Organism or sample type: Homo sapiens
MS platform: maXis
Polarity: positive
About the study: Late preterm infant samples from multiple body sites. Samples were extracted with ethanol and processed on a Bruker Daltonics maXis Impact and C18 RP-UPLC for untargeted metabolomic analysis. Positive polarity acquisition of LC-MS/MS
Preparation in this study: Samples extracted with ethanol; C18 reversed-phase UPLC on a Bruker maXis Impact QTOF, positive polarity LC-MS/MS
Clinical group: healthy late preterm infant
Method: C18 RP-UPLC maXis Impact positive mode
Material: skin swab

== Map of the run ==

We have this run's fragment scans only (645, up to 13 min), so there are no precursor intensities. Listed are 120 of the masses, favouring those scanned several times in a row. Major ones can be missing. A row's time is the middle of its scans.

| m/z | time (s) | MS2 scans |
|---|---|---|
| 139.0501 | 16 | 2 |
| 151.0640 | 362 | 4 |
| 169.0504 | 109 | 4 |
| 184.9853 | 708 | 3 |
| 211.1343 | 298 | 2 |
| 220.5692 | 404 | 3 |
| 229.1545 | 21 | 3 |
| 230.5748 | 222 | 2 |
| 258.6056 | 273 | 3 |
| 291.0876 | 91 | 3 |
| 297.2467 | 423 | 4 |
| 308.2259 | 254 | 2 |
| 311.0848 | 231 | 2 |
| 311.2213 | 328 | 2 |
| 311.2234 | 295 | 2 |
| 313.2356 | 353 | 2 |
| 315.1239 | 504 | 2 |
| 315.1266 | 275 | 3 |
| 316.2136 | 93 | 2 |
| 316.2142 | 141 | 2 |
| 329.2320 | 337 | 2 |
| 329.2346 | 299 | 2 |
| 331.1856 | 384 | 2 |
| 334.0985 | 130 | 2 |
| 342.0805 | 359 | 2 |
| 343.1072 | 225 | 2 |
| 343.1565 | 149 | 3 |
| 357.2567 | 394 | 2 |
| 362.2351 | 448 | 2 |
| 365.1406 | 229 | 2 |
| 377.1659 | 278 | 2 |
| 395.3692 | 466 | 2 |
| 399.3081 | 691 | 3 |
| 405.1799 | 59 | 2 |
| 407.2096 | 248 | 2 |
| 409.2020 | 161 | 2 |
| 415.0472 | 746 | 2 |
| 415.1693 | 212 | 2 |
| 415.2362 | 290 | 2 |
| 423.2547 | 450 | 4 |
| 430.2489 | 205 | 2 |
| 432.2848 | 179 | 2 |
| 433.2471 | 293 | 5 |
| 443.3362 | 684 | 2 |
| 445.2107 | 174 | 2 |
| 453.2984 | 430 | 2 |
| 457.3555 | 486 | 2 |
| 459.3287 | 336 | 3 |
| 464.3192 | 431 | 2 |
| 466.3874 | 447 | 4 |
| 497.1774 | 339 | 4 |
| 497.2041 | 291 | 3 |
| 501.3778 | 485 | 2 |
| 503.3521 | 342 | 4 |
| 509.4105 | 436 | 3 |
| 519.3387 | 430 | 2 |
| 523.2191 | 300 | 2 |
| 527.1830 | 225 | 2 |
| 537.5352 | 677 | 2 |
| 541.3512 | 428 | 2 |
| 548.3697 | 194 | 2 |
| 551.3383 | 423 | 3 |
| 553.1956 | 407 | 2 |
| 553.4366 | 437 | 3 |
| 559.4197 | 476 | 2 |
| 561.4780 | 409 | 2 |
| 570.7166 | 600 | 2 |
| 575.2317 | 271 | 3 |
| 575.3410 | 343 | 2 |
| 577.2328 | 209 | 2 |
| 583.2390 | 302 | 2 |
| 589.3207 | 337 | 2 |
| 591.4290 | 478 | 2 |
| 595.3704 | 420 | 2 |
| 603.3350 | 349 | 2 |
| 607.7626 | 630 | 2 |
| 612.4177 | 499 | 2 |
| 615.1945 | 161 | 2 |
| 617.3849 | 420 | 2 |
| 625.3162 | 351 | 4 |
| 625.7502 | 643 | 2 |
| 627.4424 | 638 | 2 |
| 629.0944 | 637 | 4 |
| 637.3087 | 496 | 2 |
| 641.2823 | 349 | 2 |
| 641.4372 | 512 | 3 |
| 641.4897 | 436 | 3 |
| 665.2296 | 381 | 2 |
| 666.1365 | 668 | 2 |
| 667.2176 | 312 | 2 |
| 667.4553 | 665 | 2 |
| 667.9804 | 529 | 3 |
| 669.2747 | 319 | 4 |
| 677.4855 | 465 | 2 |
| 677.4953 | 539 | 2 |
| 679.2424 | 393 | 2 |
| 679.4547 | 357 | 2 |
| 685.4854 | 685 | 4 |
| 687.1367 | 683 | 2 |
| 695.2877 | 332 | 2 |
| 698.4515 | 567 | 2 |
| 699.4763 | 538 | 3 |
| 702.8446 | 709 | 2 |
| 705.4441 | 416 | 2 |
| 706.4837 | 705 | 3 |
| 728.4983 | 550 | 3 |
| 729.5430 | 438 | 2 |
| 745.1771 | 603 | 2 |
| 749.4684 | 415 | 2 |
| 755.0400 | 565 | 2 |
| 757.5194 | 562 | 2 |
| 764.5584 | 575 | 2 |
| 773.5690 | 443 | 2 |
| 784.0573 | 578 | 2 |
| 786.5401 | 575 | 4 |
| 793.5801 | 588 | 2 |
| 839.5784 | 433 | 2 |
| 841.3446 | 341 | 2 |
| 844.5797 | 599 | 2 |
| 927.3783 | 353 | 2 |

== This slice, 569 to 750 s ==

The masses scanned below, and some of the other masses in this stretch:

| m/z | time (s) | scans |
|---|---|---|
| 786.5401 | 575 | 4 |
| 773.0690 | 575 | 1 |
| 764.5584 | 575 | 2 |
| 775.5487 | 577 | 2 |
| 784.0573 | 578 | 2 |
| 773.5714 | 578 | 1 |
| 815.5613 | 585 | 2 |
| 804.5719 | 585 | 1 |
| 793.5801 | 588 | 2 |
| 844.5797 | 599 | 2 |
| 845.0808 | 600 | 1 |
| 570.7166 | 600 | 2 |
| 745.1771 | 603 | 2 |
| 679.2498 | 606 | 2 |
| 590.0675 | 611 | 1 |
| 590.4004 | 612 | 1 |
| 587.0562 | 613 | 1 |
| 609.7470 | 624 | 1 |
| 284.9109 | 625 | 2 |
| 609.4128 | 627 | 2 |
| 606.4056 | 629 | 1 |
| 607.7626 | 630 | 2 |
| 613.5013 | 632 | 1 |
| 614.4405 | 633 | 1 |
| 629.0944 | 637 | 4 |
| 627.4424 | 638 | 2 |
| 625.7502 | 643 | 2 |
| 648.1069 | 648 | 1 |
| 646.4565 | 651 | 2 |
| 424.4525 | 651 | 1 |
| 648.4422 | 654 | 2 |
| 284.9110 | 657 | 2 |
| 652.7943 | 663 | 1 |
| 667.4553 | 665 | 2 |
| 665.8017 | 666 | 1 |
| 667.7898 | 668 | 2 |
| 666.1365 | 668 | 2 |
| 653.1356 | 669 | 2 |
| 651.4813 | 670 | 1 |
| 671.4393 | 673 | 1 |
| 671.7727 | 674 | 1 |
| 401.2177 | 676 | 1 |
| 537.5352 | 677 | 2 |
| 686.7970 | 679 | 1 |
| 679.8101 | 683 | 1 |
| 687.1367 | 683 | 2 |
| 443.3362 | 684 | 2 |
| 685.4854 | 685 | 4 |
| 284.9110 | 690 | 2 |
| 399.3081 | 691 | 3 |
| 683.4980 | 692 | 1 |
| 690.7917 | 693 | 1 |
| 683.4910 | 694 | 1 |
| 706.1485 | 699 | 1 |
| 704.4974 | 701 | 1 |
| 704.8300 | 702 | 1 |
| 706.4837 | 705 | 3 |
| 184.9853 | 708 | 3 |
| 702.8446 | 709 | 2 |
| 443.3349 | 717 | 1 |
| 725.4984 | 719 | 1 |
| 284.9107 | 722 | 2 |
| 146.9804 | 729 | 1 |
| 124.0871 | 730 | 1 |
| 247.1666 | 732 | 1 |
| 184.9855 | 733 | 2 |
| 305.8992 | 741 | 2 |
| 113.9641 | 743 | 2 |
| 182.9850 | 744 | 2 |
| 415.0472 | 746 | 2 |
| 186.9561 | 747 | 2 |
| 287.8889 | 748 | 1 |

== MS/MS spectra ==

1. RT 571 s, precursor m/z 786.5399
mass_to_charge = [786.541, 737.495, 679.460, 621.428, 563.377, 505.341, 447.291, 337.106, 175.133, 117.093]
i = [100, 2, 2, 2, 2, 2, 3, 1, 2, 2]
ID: A weak lead: PC O-36:6, C44H78NO7P, [M+Na]+. This ion alone may not settle the call.
Peak formulas, by exact mass: 117.093 C6H13O2+ | 175.133 C9H19O3+ | 786.541 C44H78NNaO7P+ (precursor)

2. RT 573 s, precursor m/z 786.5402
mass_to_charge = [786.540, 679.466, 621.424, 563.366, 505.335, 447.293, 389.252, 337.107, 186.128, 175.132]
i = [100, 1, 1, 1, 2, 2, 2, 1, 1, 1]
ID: Probably PC O-36:6, C44H78NO7P, as [M+Na]+. This ion alone may not settle the call.
Peak formulas, by exact mass: 175.132 C9H19O3+ | 786.540 C44H78NNaO7P+ (precursor)

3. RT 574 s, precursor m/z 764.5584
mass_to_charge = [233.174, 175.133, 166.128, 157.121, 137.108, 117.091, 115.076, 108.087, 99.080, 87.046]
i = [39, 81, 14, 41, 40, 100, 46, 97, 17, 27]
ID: Comes out with scan 2, and together they fit one molecule, C44H78NO7P, as [M+Na]+ there and [M+H]+ here. So this ion is probably C44H79NO7P+.
Peak formulas, by exact mass: 87.046 C4H7O2+ | 99.080 C6H11O+ | 115.076 C6H11O2+ | 117.091 C6H13O2+ | 157.121 C9H17O2+ | 175.133 C9H19O3+ | 233.174 C12H25O4+

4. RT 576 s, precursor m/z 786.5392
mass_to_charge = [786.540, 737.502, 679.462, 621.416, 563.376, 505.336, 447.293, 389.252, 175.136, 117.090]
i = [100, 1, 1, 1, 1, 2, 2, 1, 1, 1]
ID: Tentative composition C44H78NNaO7P+. This ion alone may not settle the call.

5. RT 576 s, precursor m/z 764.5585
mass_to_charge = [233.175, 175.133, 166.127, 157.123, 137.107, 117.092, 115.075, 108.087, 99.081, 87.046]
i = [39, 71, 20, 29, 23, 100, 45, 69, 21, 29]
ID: Comes out with scan 2, and the two masses fit one molecule, C44H78NO7P, as [M+Na]+ there and [M+H]+ here. So this ion is probably C44H79NO7P+.
Peak formulas, by exact mass: 87.046 C4H7O2+ | 99.081 C6H11O+ | 115.075 C6H11O2+ | 117.092 C6H13O2+ | 157.123 C9H17O2+ | 175.133 C9H19O3+ | 233.175 C12H25O4+

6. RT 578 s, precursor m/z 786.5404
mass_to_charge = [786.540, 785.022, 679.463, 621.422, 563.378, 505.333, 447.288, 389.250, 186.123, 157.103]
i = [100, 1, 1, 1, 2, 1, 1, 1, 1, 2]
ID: Probably PC O-36:6, C44H78NO7P, as [M+Na]+. This ion alone may not settle the call.
Peak formulas, by exact mass: 157.103 C12H13+ | 786.540 C44H78NNaO7P+ (precursor)

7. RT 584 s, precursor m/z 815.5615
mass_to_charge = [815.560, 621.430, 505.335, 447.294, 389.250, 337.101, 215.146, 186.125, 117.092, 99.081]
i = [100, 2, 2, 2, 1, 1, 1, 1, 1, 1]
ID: Tentative composition C46H81NaO8P+. This ion alone may not settle the call.
Peak formulas, by exact mass: 99.081 C6H11O+ | 117.092 C6H13O2+ | 215.146 C15H19O+ | 815.560 C46H81NaO8P+ (precursor)

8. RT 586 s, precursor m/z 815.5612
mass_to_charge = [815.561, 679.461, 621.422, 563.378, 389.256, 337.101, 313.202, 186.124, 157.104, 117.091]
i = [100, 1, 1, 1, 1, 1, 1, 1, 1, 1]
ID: Tentative composition C46H81NaO8P+. This ion alone may not settle the call.
Peak formulas, by exact mass: 117.091 C6H13O2+ | 815.561 C46H81NaO8P+ (precursor)

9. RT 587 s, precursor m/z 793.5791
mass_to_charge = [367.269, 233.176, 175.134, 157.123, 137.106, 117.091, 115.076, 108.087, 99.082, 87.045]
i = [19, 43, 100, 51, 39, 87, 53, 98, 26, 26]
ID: Tentative composition C46H82O8P+. This ion alone may not settle the call.
Peak formulas, by exact mass: 87.045 C4H7O2+ | 99.082 C6H11O+ | 115.076 C6H11O2+ | 117.091 C6H13O2+ | 157.123 C9H17O2+ | 175.134 C9H19O3+ | 233.176 C12H25O4+

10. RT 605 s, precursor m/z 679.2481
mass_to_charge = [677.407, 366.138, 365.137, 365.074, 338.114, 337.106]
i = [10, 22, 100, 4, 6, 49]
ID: Ranked ion formulas (unconfirmed): C29H43O18+, score 0.20. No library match.

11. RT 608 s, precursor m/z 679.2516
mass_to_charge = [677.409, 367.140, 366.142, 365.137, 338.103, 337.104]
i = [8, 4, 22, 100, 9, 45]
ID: Ranked ion formulas (unconfirmed): C40H39O10+, score 0.11. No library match.

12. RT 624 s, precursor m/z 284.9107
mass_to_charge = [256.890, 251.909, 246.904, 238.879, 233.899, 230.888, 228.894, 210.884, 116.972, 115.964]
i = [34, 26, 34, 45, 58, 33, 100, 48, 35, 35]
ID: Likely inorganic or metal-containing ion.

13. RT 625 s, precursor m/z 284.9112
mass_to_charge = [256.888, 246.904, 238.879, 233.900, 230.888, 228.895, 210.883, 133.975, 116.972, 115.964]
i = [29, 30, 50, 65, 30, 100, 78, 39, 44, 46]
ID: Likely inorganic or metal-containing ion.

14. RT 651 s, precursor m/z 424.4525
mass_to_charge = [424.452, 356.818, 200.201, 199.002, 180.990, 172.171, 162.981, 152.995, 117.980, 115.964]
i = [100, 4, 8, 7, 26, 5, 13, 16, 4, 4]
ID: Ion formula C28H58NO+; adduct and structure open. This scan alone may not settle the call.

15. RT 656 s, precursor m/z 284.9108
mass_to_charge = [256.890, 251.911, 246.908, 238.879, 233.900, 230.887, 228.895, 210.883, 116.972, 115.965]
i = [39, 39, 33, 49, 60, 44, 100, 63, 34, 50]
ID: Likely inorganic or metal-containing ion.

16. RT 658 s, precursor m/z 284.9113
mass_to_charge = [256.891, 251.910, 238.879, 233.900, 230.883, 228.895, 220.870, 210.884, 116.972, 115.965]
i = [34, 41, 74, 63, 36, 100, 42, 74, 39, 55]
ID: Likely inorganic or metal-containing ion.

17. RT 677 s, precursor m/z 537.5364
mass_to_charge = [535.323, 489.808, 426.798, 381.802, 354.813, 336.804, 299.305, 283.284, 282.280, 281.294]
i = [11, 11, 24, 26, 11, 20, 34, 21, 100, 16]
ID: [M+H]+ of C34H68N2O2; a weak lead is N-[2-(hexadecanoylamino)ethyl]hexadecanamide, CCCCCCCCCCCCCCCC(=O)NCCNC(=O)CCCCCCCCCCCCCCC or something close to it. Class: Fatty Acyls.
Peak formulas, by exact mass: 281.294 C18H37N2+ | 282.280 C18H36NO+ | 299.305 C18H39N2O+

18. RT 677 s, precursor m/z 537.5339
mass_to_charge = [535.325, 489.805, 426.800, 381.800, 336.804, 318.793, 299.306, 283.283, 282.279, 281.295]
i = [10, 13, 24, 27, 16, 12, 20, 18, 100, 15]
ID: [M+H]+ of C34H68N2O2; a weak lead is N-[2-(hexadecanoylamino)ethyl]hexadecanamide, CCCCCCCCCCCCCCCC(=O)NCCNC(=O)CCCCCCCCCCCCCCC or something close to it. Class: Fatty Acyls.
Peak formulas, by exact mass: 281.295 C18H37N2+ | 282.279 C18H36NO+ | 299.306 C18H39N2O+

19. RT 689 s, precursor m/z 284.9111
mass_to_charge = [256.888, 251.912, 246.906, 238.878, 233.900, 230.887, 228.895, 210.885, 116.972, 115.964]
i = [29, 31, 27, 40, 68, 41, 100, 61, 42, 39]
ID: Likely inorganic or metal-containing ion.

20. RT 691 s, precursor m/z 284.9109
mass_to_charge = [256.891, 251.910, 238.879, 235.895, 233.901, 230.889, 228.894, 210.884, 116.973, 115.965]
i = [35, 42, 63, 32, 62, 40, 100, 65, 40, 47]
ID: Likely inorganic or metal-containing ion.

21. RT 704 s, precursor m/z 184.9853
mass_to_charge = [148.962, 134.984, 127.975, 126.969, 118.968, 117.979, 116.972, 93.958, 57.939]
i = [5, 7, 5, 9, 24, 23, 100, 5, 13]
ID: Likely inorganic or metal-containing ion.

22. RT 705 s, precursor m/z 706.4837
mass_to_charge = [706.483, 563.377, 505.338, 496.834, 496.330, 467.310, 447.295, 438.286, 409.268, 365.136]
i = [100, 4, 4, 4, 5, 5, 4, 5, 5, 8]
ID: Ranked ion formulas (unconfirmed): C40H69NO7P+, score 0.16. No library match.

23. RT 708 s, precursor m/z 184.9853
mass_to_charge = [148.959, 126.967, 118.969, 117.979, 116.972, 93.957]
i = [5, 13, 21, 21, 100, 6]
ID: Likely inorganic or metal-containing ion.

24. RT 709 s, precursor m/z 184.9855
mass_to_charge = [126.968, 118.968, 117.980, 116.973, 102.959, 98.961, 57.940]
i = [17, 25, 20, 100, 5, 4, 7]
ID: Likely inorganic or metal-containing ion.

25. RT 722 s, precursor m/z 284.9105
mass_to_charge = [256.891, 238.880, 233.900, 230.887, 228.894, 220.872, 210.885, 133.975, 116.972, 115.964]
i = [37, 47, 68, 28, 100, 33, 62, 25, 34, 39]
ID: Likely inorganic or metal-containing ion.

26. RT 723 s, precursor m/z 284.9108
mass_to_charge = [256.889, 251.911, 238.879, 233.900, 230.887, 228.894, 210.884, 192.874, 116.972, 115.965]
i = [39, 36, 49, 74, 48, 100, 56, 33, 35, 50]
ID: Likely inorganic or metal-containing ion.

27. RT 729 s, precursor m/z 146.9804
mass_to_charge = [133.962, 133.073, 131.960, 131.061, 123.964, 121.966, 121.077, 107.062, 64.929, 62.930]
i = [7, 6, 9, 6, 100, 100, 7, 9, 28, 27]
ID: Likely inorganic or metal-containing ion.

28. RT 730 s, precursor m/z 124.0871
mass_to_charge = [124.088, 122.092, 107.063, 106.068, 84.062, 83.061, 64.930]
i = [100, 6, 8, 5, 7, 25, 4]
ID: Ion formula C6H10N3+; adduct and structure open. This scan alone may not settle the call.

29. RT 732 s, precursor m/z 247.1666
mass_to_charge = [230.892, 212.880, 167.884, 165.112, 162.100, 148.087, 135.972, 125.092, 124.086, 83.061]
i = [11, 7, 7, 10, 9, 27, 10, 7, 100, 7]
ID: Tentative composition C12H19N6+.
Peak formulas, by exact mass: 83.061 C4H7N2+ | 124.086 C6H10N3+ | 148.087 C8H10N3+ | 165.112 C8H13N4+

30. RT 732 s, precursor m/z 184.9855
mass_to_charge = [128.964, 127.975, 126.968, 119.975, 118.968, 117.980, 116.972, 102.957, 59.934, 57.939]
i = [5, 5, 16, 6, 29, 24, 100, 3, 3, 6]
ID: Likely inorganic or metal-containing ion.

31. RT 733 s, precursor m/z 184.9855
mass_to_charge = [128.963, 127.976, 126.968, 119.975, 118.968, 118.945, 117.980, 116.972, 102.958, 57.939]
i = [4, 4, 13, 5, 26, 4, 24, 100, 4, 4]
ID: Likely inorganic or metal-containing ion.

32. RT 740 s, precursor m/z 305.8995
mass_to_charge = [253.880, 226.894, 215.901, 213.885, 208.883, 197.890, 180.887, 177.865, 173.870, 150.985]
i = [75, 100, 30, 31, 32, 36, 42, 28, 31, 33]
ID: Likely inorganic or metal-containing ion.

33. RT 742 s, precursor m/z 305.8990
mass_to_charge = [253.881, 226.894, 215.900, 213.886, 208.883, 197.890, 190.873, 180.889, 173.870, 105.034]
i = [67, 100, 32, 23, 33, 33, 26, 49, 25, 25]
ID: Likely inorganic or metal-containing ion.

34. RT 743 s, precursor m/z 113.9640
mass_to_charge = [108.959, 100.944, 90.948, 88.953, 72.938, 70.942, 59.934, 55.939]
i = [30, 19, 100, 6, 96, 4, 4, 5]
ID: Likely inorganic or metal-containing ion.

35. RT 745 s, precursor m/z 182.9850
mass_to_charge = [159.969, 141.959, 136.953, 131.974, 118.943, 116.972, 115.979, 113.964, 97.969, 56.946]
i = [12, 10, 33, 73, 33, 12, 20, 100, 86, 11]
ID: Likely inorganic or metal-containing ion.

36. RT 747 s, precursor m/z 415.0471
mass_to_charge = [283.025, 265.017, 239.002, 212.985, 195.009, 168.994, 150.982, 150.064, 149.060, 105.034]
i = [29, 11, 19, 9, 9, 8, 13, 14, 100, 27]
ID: Ranked ion formulas (unconfirmed): C18H16NaO8S+, score 0.18. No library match.

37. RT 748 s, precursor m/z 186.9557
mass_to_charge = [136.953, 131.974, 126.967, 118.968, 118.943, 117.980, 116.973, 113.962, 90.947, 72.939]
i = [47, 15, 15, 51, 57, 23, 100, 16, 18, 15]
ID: Likely inorganic or metal-containing ion.

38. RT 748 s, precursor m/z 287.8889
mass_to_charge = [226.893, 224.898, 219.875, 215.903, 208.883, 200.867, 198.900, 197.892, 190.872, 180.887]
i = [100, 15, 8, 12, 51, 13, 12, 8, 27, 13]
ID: Likely inorganic or metal-containing ion.

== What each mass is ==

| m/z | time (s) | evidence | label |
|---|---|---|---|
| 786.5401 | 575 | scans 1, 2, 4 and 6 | likely PC O-36:6, C44H78NO7P [M+Na]+ |
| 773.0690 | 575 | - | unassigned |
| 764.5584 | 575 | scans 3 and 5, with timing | probably [M+H]+ of the molecule that gives 786.5401 (likely PC O-36:6) |
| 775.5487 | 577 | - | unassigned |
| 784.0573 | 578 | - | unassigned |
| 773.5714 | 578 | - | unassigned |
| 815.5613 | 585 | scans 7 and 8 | tentatively C46H81NaO8P+ |
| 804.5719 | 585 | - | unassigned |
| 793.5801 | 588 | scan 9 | tentatively C46H82O8P+ |
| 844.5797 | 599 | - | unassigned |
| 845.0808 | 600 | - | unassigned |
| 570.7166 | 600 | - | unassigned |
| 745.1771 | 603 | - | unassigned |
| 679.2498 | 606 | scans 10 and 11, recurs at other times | unassigned (perhaps background, or a peak's tail) |
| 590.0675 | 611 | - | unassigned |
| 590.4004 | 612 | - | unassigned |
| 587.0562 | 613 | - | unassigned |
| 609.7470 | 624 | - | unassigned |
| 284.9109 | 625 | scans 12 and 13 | probably an inorganic or metal-containing ion |
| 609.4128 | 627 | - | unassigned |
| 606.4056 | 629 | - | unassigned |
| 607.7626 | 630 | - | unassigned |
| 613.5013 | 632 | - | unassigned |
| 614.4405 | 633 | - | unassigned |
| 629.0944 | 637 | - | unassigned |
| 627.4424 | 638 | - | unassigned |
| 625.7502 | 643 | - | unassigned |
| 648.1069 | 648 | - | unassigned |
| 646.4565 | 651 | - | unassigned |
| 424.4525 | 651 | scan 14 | probably C28H58NO+ |
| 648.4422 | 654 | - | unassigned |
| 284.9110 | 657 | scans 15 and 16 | probably an inorganic or metal-containing ion |
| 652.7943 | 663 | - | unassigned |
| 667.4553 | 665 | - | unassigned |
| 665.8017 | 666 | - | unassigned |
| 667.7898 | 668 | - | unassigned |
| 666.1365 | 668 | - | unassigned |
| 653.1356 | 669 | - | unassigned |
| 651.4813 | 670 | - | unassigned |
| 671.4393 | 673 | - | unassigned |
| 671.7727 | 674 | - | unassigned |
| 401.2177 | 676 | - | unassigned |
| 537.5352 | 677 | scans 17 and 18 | tentatively N-[2-(hexadecanoylamino)ethyl]hexadecanamide or an isomer, C34H68N2O2 [M+H]+, usually a lab contaminant |
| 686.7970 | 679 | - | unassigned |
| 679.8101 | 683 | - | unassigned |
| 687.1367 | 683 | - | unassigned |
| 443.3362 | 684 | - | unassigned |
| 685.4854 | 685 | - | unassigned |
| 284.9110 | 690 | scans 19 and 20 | probably an inorganic or metal-containing ion |
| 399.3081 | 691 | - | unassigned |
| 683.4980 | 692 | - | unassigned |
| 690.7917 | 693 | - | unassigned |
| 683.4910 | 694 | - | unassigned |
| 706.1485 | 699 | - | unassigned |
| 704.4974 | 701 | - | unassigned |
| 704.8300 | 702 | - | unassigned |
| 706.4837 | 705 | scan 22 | unassigned |
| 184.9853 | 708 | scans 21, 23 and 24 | probably an inorganic or metal-containing ion |
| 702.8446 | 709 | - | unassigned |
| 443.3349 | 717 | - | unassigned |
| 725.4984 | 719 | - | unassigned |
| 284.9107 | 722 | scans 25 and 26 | probably an inorganic or metal-containing ion |
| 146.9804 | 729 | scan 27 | probably an inorganic or metal-containing ion |
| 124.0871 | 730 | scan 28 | probably C6H10N3+ |
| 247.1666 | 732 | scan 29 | tentatively C12H19N6+ |
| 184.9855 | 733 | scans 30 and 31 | probably an inorganic or metal-containing ion |
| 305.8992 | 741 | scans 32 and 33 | probably an inorganic or metal-containing ion |
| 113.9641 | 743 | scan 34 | probably an inorganic or metal-containing ion |
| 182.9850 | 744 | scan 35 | probably an inorganic or metal-containing ion |
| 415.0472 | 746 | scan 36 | unassigned |
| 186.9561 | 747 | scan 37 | probably an inorganic or metal-containing ion |
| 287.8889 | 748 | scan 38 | probably an inorganic or metal-containing ion |

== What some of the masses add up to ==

- At 575 s, 2 masses probably come from one molecule, likely PC O-36:6 (C44H78NO7P): 786.5401 [M+Na]+ and 764.5584 [M+H]+.